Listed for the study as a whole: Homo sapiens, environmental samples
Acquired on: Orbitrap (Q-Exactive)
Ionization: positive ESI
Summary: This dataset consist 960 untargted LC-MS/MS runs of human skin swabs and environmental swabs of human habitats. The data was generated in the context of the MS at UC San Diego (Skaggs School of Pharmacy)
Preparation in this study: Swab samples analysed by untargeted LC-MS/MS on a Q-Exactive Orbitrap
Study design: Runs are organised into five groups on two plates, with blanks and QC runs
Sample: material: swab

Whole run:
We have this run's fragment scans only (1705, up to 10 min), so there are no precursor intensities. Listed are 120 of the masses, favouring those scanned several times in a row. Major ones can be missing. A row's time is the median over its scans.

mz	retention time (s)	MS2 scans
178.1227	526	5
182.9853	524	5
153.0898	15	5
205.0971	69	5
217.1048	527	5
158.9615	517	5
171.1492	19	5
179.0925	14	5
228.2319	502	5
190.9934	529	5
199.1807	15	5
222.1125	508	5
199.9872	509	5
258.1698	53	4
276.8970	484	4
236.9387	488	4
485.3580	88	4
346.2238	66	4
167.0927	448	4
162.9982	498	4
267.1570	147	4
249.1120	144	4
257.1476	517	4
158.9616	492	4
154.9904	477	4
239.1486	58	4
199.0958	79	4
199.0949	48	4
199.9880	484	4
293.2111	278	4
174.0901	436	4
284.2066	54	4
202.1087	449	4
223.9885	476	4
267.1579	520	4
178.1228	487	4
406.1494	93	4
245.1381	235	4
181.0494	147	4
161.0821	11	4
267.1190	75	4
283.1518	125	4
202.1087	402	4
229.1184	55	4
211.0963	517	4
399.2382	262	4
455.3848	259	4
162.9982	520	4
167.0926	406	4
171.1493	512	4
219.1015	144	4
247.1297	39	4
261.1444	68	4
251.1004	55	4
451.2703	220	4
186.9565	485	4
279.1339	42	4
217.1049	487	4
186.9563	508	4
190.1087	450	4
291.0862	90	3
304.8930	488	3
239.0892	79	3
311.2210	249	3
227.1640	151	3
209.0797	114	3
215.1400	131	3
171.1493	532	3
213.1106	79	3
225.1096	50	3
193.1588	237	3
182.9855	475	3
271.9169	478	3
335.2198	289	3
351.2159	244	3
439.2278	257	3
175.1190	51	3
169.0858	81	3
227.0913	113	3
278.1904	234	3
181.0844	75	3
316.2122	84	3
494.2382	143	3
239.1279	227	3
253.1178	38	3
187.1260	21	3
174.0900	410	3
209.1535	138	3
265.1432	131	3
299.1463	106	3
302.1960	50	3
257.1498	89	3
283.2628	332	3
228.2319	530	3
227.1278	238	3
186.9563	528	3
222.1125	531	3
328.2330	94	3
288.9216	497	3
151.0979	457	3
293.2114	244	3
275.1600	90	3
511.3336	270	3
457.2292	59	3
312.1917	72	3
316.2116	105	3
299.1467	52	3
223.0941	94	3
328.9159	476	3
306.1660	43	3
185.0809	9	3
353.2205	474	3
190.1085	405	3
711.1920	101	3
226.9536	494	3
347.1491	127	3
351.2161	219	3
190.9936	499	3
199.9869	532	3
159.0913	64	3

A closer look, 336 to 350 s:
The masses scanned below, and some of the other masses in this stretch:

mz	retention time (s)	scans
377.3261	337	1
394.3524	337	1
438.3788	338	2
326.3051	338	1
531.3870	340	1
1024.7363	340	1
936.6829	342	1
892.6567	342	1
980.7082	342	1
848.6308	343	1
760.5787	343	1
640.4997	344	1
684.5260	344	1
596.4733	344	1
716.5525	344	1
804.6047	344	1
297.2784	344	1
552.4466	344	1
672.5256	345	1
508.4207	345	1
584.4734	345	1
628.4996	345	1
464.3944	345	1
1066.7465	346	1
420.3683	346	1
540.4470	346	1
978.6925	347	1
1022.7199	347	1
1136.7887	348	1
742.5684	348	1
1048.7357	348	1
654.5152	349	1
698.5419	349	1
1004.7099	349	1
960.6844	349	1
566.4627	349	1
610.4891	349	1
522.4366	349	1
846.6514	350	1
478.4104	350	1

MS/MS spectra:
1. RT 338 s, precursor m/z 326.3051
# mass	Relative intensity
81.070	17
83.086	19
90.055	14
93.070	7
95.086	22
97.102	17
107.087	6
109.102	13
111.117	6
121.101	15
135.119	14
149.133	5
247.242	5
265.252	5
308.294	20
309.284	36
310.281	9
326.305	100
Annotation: Composition C20H40NO2+; not identified further. Confidence 1.00.
Annotated peaks:
81.070: C6H9+
83.086: C6H11+
90.055: C3H8NO2+
93.070: C7H9+
95.086: C7H11+
97.102: C7H13+
109.102: C8H13+
111.117: C8H15+
121.101: C9H13+
149.133: C11H17+
247.242: C18H31+
265.252: C18H33O+
308.294: C20H38NO+
326.305: precursor

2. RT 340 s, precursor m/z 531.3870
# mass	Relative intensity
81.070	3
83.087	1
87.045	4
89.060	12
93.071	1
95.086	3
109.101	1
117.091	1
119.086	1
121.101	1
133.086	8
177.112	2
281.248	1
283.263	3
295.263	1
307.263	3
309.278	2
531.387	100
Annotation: Ion C27H56NaO8+, likely [M+Na]+ of C27H56O8; structure open. This ion alone may not settle the call. Confidence 0.89.
Annotated peaks:
81.070: C6H9+
87.045: C4H7O2+
95.086: C7H11+
109.101: C8H13+
117.091: C6H13O2+
119.086: C9H11+
121.101: C9H13+
281.248: C18H33O2+
283.263: C18H35O2+
531.387: precursor

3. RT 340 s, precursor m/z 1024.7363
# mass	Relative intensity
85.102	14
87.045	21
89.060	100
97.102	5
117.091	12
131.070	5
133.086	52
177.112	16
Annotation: Tentatively CCCCCCCCCCCCCCOCCOCCOCCOCCOCCOCCOCCOCCOCCOCCOCCOCCOCCOCCOCCOCCOCCOCCO or a related isomer (C50H102O19, [M+NH4]+). Confidence 0.51.
Ranked candidates for C50H102O19 [M+NH4]+:
CCCCCCCCCCCCCCOCCOCCOCCOCCOCCOCCOCCOCCOCCOCCOCCOCCOCCOCCOCCOCCOCCOCCO (33%)
not listed (67%)
Annotated peaks:
85.102: C6H13+
87.045: C4H7O2+
89.060: C4H9O2+
97.102: C7H13+
117.091: C6H13O2+
131.070: C6H11O3+
133.086: C6H13O3+
177.112: C8H17O4+

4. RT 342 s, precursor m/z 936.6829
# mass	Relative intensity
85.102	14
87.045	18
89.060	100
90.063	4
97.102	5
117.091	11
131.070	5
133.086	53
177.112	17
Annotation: Tentatively CCCCCCCCCCCCCCOCCOCCOCCOCCOCCOCCOCCOCCOCCOCCOCCOCCOCCOCCOCCOCCO or a related isomer (C46H94O17, [M+NH4]+). Confidence 0.52. Likely class: Organooxygen compounds.
Ranked candidates for C46H94O17 [M+NH4]+:
CCCCCCCCCCCCCCOCCOCCOCCOCCOCCOCCOCCOCCOCCOCCOCCOCCOCCOCCOCCOCCO (41%)
not listed (59%)
Annotated peaks:
85.102: C6H13+
87.045: C4H7O2+
89.060: C4H9O2+
97.102: C7H13+
117.091: C6H13O2+
131.070: C6H11O3+
133.086: C6H13O3+
177.112: C8H17O4+

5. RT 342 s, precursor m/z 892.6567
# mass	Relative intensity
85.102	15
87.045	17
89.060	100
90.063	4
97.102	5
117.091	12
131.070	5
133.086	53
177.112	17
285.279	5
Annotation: Tentatively CCCCCCCCCCCCCCOCCOCCOCCOCCOCCOCCOCCOCCOCCOCCOCCOCCOCCOCCOCCO or a related isomer (C44H90O16, [M+NH4]+). Confidence 0.52.
Ranked candidates for C44H90O16 [M+NH4]+:
CCCCCCCCCCCCCCOCCOCCOCCOCCOCCOCCOCCOCCOCCOCCOCCOCCOCCOCCOCCO (33%)
not listed (67%)
Annotated peaks:
85.102: C6H13+
87.045: C4H7O2+
89.060: C4H9O2+
97.102: C7H13+
117.091: C6H13O2+
131.070: C6H11O3+
133.086: C6H13O3+
177.112: C8H17O4+
285.279: C18H37O2+

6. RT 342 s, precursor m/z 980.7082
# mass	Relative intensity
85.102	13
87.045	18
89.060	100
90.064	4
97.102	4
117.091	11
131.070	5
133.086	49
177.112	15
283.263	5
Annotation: Tentatively CCCCCCCCCCCCCCOCCOCCOCCOCCOCCOCCOCCOCCOCCOCCOCCOCCOCCOCCOCCOCCOCCO or a related isomer (C48H98O18, [M+NH4]+). Confidence 0.51.
Ranked candidates for C48H98O18 [M+NH4]+:
CCCCCCCCCCCCCCOCCOCCOCCOCCOCCOCCOCCOCCOCCOCCOCCOCCOCCOCCOCCOCCOCCO (30%)
not listed (70%)
Annotated peaks:
85.102: C6H13+
87.045: C4H7O2+
89.060: C4H9O2+
97.102: C7H13+
117.091: C6H13O2+
131.070: C6H11O3+
133.086: C6H13O3+
177.112: C8H17O4+
283.263: C18H35O2+

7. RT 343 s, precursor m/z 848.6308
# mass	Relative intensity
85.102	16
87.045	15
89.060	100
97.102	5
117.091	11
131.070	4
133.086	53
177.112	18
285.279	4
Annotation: Ion C42H90NO15+, likely [M+NH4]+ of C42H86O15; structure open. Confidence 0.78. Likely class: Organooxygen compounds.
Ranked candidates for C42H86O15 [M+NH4]+:
CCCCCCCCCCCCCCOCCOCCOCCOCCOCCOCCOCCOCCOCCOCCOCCOCCOCCOCCO (47%)
not listed (53%)
Annotated peaks:
85.102: C6H13+
87.045: C4H7O2+
89.060: C4H9O2+
97.102: C7H13+
117.091: C6H13O2+
131.070: C6H11O3+
133.086: C6H13O3+
177.112: C8H17O4+
285.279: C18H37O2+

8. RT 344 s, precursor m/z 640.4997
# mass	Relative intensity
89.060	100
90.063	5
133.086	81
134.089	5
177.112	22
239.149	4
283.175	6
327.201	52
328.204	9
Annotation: Ion C33H70NO10+, likely [M+NH4]+ of C33H66O10; structure open. Confidence 0.81.
Annotated peaks:
89.060: C4H9O2+
133.086: C6H13O3+
177.112: C8H17O4+
239.149: C10H23O6+
283.175: C12H27O7+
327.201: C14H31O8+

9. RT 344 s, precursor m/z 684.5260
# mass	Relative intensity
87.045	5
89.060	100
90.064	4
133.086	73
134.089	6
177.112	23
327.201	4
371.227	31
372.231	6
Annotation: Ion C35H74NO11+, likely [M+NH4]+ of C35H70O11; structure open. Confidence 0.81.
Annotated peaks:
87.045: C4H7O2+
89.060: C4H9O2+
133.086: C6H13O3+
177.112: C8H17O4+
327.201: C14H31O8+
371.227: C16H35O9+

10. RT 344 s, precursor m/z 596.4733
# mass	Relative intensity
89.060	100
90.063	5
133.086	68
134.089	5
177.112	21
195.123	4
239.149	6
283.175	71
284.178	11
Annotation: Ion C31H66NO9+, likely [M+NH4]+ of C31H62O9; structure open. A better scan would help confirm this. Confidence 0.75.
Ranked candidates for C31H62O9 [M+NH4]+:
CCCCCCCCCCCCCCCCC(=O)OCCOCCOCCOCCOCCOCCOCCO (in silico) (14%)
not listed (86%)
Annotated peaks:
195.123: C8H19O5+
239.149: C10H23O6+
283.175: C12H27O7+

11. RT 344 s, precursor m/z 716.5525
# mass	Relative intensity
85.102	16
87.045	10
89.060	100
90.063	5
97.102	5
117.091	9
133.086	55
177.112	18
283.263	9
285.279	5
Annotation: Tentatively CCCCCCCCCCCCCCOCCOCCOCCOCCOCCOCCOCCOCCOCCOCCOCCO or a related isomer (C36H74O12, [M+NH4]+). Confidence 0.69.
Annotated peaks:
85.102: C6H13+
87.045: C4H7O2+
89.060: C4H9O2+
97.102: C7H13+
117.091: C6H13O2+
133.086: C6H13O3+
177.112: C8H17O4+
283.263: C18H35O2+
285.279: C18H37O2+

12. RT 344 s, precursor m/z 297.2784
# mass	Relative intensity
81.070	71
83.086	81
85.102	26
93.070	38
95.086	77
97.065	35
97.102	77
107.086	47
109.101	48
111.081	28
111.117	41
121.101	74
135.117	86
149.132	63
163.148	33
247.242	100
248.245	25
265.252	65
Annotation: A weak lead: FA 18:1 methyl ester, C19H36O2, [M+H]+. Confidence 0.62.
Annotated peaks:
81.070: C6H9+
83.086: C6H11+
85.102: C6H13+
93.070: C7H9+
95.086: C7H11+
97.065: C6H9O+
97.102: C7H13+
107.086: C8H11+
109.101: C8H13+
111.081: C7H11O+
111.117: C8H15+
121.101: C9H13+
135.117: C10H15+
149.132: C11H17+
163.148: C12H19+
247.242: C18H31+
265.252: C18H33O+

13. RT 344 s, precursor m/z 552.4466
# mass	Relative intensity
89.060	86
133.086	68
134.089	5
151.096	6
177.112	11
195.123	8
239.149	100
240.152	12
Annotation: Ion C29H62NO8+, likely [M+NH4]+ of C29H58O8; structure open. Confidence 0.96.
Annotated peaks:
151.096: C6H15O4+
195.123: C8H19O5+
239.149: C10H23O6+

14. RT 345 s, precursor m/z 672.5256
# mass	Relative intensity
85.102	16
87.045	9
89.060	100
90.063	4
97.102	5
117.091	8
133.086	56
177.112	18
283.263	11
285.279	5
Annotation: Ion C34H74NO11+, likely [M+NH4]+ of C34H70O11; structure open. Confidence 0.88.
Ranked candidates for C34H70O11 [M+NH4]+:
CCCCCCCCCCCCCCOCCOCCOCCOCCOCCOCCOCCOCCOCCOCCO (28%)
CCCCCCCCCCCCC(C)OCCOCCOCCOCCOCCOCCOCCOCCOCCOCCO (in silico) (5%)
not listed (67%)
Annotated peaks:
85.102: C6H13+
87.045: C4H7O2+
89.060: C4H9O2+
97.102: C7H13+
117.091: C6H13O2+
133.086: C6H13O3+
177.112: C8H17O4+
283.263: C18H35O2+
285.279: C18H37O2+

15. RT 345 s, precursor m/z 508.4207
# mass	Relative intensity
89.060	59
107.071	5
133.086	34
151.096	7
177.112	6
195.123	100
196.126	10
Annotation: Ion C27H58NO7+, likely [M+NH4]+ of C27H54O7; structure open. Confidence 0.97.
Annotated peaks:
107.071: C4H11O3+
151.096: C6H15O4+
195.123: C8H19O5+

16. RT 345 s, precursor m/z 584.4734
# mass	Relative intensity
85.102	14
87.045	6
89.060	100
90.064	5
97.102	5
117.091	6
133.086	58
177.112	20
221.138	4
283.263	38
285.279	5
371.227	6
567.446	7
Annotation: Tentatively CCCCCCCCCCCCCCOCCOCCOCCOCCOCCOCCOCCOCCO or a related isomer (C30H62O9, [M+NH4]+). Confidence 0.64. Likely class: Organooxygen compounds.
Annotated peaks:
85.102: C6H13+
87.045: C4H7O2+
89.060: C4H9O2+
97.102: C7H13+
117.091: C6H13O2+
133.086: C6H13O3+
177.112: C8H17O4+
221.138: C10H21O5+
283.263: C18H35O2+
285.279: C18H37O2+
371.227: C16H35O9+
567.446: C30H63O9+

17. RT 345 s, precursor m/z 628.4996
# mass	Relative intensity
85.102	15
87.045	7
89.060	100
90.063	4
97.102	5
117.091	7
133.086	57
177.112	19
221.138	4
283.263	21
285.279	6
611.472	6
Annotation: Tentatively CCCCCCCCCCCCCCOCCOCCOCCOCCOCCOCCOCCOCCOCCO or a related isomer (C32H66O10, [M+NH4]+). Confidence 0.68. Likely class: Organooxygen compounds.
Annotated peaks:
85.102: C6H13+
87.045: C4H7O2+
89.060: C4H9O2+
97.102: C7H13+
117.091: C6H13O2+
133.086: C6H13O3+
177.112: C8H17O4+
221.138: C10H21O5+
283.263: C18H35O2+
285.279: C18H37O2+
611.472: C32H67O10+

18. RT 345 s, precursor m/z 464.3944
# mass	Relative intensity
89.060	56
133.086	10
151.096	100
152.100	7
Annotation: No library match. Tentative formulas, best first: C25H54NO6+, score 0.82. By mass alone: 133.086 C6H13O3+, 89.060 C4H9O2+.

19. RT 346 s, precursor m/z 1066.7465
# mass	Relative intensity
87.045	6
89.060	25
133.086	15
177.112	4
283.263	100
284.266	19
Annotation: Ion C52H108NO20+, likely [M+NH4]+ of C52H104O20; structure open. Confidence 0.83.
Ranked candidates for C52H104O20 [M+NH4]+:
CCCCCCCCCCCCCCCC(=O)OCCOCCOCCOCCOCCOCCOCCOCCOCCOCCOCCOCCOCCOCCOCCOCCOCCOCCO (in silico) (20%)
not listed (80%)
Annotated peaks:
87.045: C4H7O2+
89.060: C4H9O2+
133.086: C6H13O3+
177.112: C8H17O4+
283.263: C18H35O2+

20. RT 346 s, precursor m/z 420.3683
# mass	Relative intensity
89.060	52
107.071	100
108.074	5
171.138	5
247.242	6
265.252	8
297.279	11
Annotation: Ion C23H50NO5+, likely [M+NH4]+ of C23H46O5; structure open. Confidence 0.72.
Annotated peaks:
107.071: C4H11O3+
171.138: C10H19O2+

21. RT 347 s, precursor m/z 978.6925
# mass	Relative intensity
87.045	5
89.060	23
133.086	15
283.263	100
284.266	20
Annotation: Ion C48H100NO18+, likely [M+NH4]+ of C48H96O18; structure open. Confidence 0.92.
Ranked candidates for C48H96O18 [M+NH4]+:
CCCCCCCCCCCCCCCC(=O)OCCOCCOCCOCCOCCOCCOCCOCCOCCOCCOCCOCCOCCOCCOCCOCCO (in silico) (22%)
not listed (78%)
Annotated peaks:
87.045: C4H7O2+
89.060: C4H9O2+
133.086: C6H13O3+
283.263: C18H35O2+

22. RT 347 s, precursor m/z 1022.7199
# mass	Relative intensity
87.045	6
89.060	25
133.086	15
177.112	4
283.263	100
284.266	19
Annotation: Ion C50H104NO19+, likely [M+NH4]+ of C50H100O19; structure open. Confidence 0.90.
Ranked candidates for C50H100O19 [M+NH4]+:
CCCCCCCCCCCCCCCC(=O)OCCOCCOCCOCCOCCOCCOCCOCCOCCOCCOCCOCCOCCOCCOCCOCCOCCO (in silico) (18%)
not listed (82%)
Annotated peaks:
87.045: C4H7O2+
89.060: C4H9O2+
133.086: C6H13O3+
177.112: C8H17O4+
283.263: C18H35O2+

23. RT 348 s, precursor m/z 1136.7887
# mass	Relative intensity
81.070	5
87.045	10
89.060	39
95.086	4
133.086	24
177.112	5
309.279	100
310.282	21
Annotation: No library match. No confident formula. By mass alone: 133.086 C6H13O3+, 89.060 C4H9O2+, 87.045 C4H7O2+.

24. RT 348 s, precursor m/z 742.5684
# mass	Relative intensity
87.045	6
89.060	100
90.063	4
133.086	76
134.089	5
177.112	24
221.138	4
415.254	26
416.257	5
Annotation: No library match. Tentative formulas, best first: C38H80NO12+, score 0.16. By mass alone: 133.086 C6H13O3+, 89.060 C4H9O2+, 87.045 C4H7O2+.

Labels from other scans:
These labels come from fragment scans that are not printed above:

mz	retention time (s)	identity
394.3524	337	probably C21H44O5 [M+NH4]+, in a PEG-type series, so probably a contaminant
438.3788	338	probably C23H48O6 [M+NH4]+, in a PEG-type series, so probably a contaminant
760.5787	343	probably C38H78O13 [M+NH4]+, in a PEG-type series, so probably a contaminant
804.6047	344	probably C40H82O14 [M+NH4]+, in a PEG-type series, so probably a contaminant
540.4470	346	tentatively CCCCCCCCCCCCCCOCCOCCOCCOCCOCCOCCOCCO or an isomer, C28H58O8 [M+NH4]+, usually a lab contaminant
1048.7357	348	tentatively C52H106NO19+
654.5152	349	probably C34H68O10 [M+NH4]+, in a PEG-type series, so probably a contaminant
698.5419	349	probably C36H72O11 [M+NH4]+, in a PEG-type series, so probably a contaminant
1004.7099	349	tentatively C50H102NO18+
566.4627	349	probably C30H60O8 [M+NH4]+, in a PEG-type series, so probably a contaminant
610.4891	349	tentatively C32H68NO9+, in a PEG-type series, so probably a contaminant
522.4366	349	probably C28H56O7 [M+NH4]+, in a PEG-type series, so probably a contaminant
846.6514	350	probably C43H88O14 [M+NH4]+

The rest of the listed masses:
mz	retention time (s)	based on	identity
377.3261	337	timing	probably [M+H]+ of the molecule that gives 394.3524 (C21H44O5), in a PEG-type series, so probably a contaminant
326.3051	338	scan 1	C20H40NO2+
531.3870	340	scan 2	probably C27H56O8 [M+Na]+
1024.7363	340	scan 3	tentatively CCCCCCCCCCCCCCOCCOCCOCCOCCOCCOCCOCCOCCOCCOCCOCCOCCOCCOCCOCCOCCOCCOCCO or an isomer, C50H102O19 [M+NH4]+, usually a lab contaminant
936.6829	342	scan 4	tentatively CCCCCCCCCCCCCCOCCOCCOCCOCCOCCOCCOCCOCCOCCOCCOCCOCCOCCOCCOCCOCCO or an isomer, C46H94O17 [M+NH4]+, usually a lab contaminant
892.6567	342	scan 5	tentatively CCCCCCCCCCCCCCOCCOCCOCCOCCOCCOCCOCCOCCOCCOCCOCCOCCOCCOCCOCCO or an isomer, C44H90O16 [M+NH4]+, usually a lab contaminant
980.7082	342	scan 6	tentatively CCCCCCCCCCCCCCOCCOCCOCCOCCOCCOCCOCCOCCOCCOCCOCCOCCOCCOCCOCCOCCOCCO or an isomer, C48H98O18 [M+NH4]+, usually a lab contaminant
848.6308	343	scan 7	probably C42H86O15 [M+NH4]+, in a PEG-type series, so probably a contaminant
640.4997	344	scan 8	probably C33H66O10 [M+NH4]+, in a PEG-type series, so probably a contaminant
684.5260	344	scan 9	probably C35H70O11 [M+NH4]+, in a PEG-type series, so probably a contaminant
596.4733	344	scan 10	probably C31H62O9 [M+NH4]+, in a PEG-type series, so probably a contaminant
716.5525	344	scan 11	tentatively CCCCCCCCCCCCCCOCCOCCOCCOCCOCCOCCOCCOCCOCCOCCOCCO or an isomer, C36H74O12 [M+NH4]+, usually a lab contaminant
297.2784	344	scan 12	tentatively FA 18:1 methyl ester, C19H36O2 [M+H]+
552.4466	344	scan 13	probably C29H58O8 [M+NH4]+, in a PEG-type series, so probably a contaminant
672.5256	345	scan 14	probably C34H70O11 [M+NH4]+, in a PEG-type series, so probably a contaminant
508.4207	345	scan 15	probably C27H54O7 [M+NH4]+, in a PEG-type series, so probably a contaminant
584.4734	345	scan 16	tentatively CCCCCCCCCCCCCCOCCOCCOCCOCCOCCOCCOCCOCCO or an isomer, C30H62O9 [M+NH4]+, usually a lab contaminant
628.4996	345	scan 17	tentatively CCCCCCCCCCCCCCOCCOCCOCCOCCOCCOCCOCCOCCOCCO or an isomer, C32H66O10 [M+NH4]+, usually a lab contaminant
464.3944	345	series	likely an ethoxylated polymer, one of a series 44.026 Da apart in neutral mass
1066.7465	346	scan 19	probably C52H104O20 [M+NH4]+
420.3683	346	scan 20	probably C23H46O5 [M+NH4]+, in a PEG-type series, so probably a contaminant
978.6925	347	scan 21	probably C48H96O18 [M+NH4]+
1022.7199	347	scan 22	probably C50H100O19 [M+NH4]+
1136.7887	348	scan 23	unknown
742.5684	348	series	likely an ethoxylated polymer, one of a series 44.026 Da apart in neutral mass
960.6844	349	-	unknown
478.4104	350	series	likely an ethoxylated polymer, one of a series 44.026 Da apart in neutral mass

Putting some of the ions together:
- At 337 s, 2 masses probably come from one molecule, C21H44O5, in a PEG-type series, so probably a contaminant: 394.3524 [M+NH4]+ and 377.3261 [M+H]+.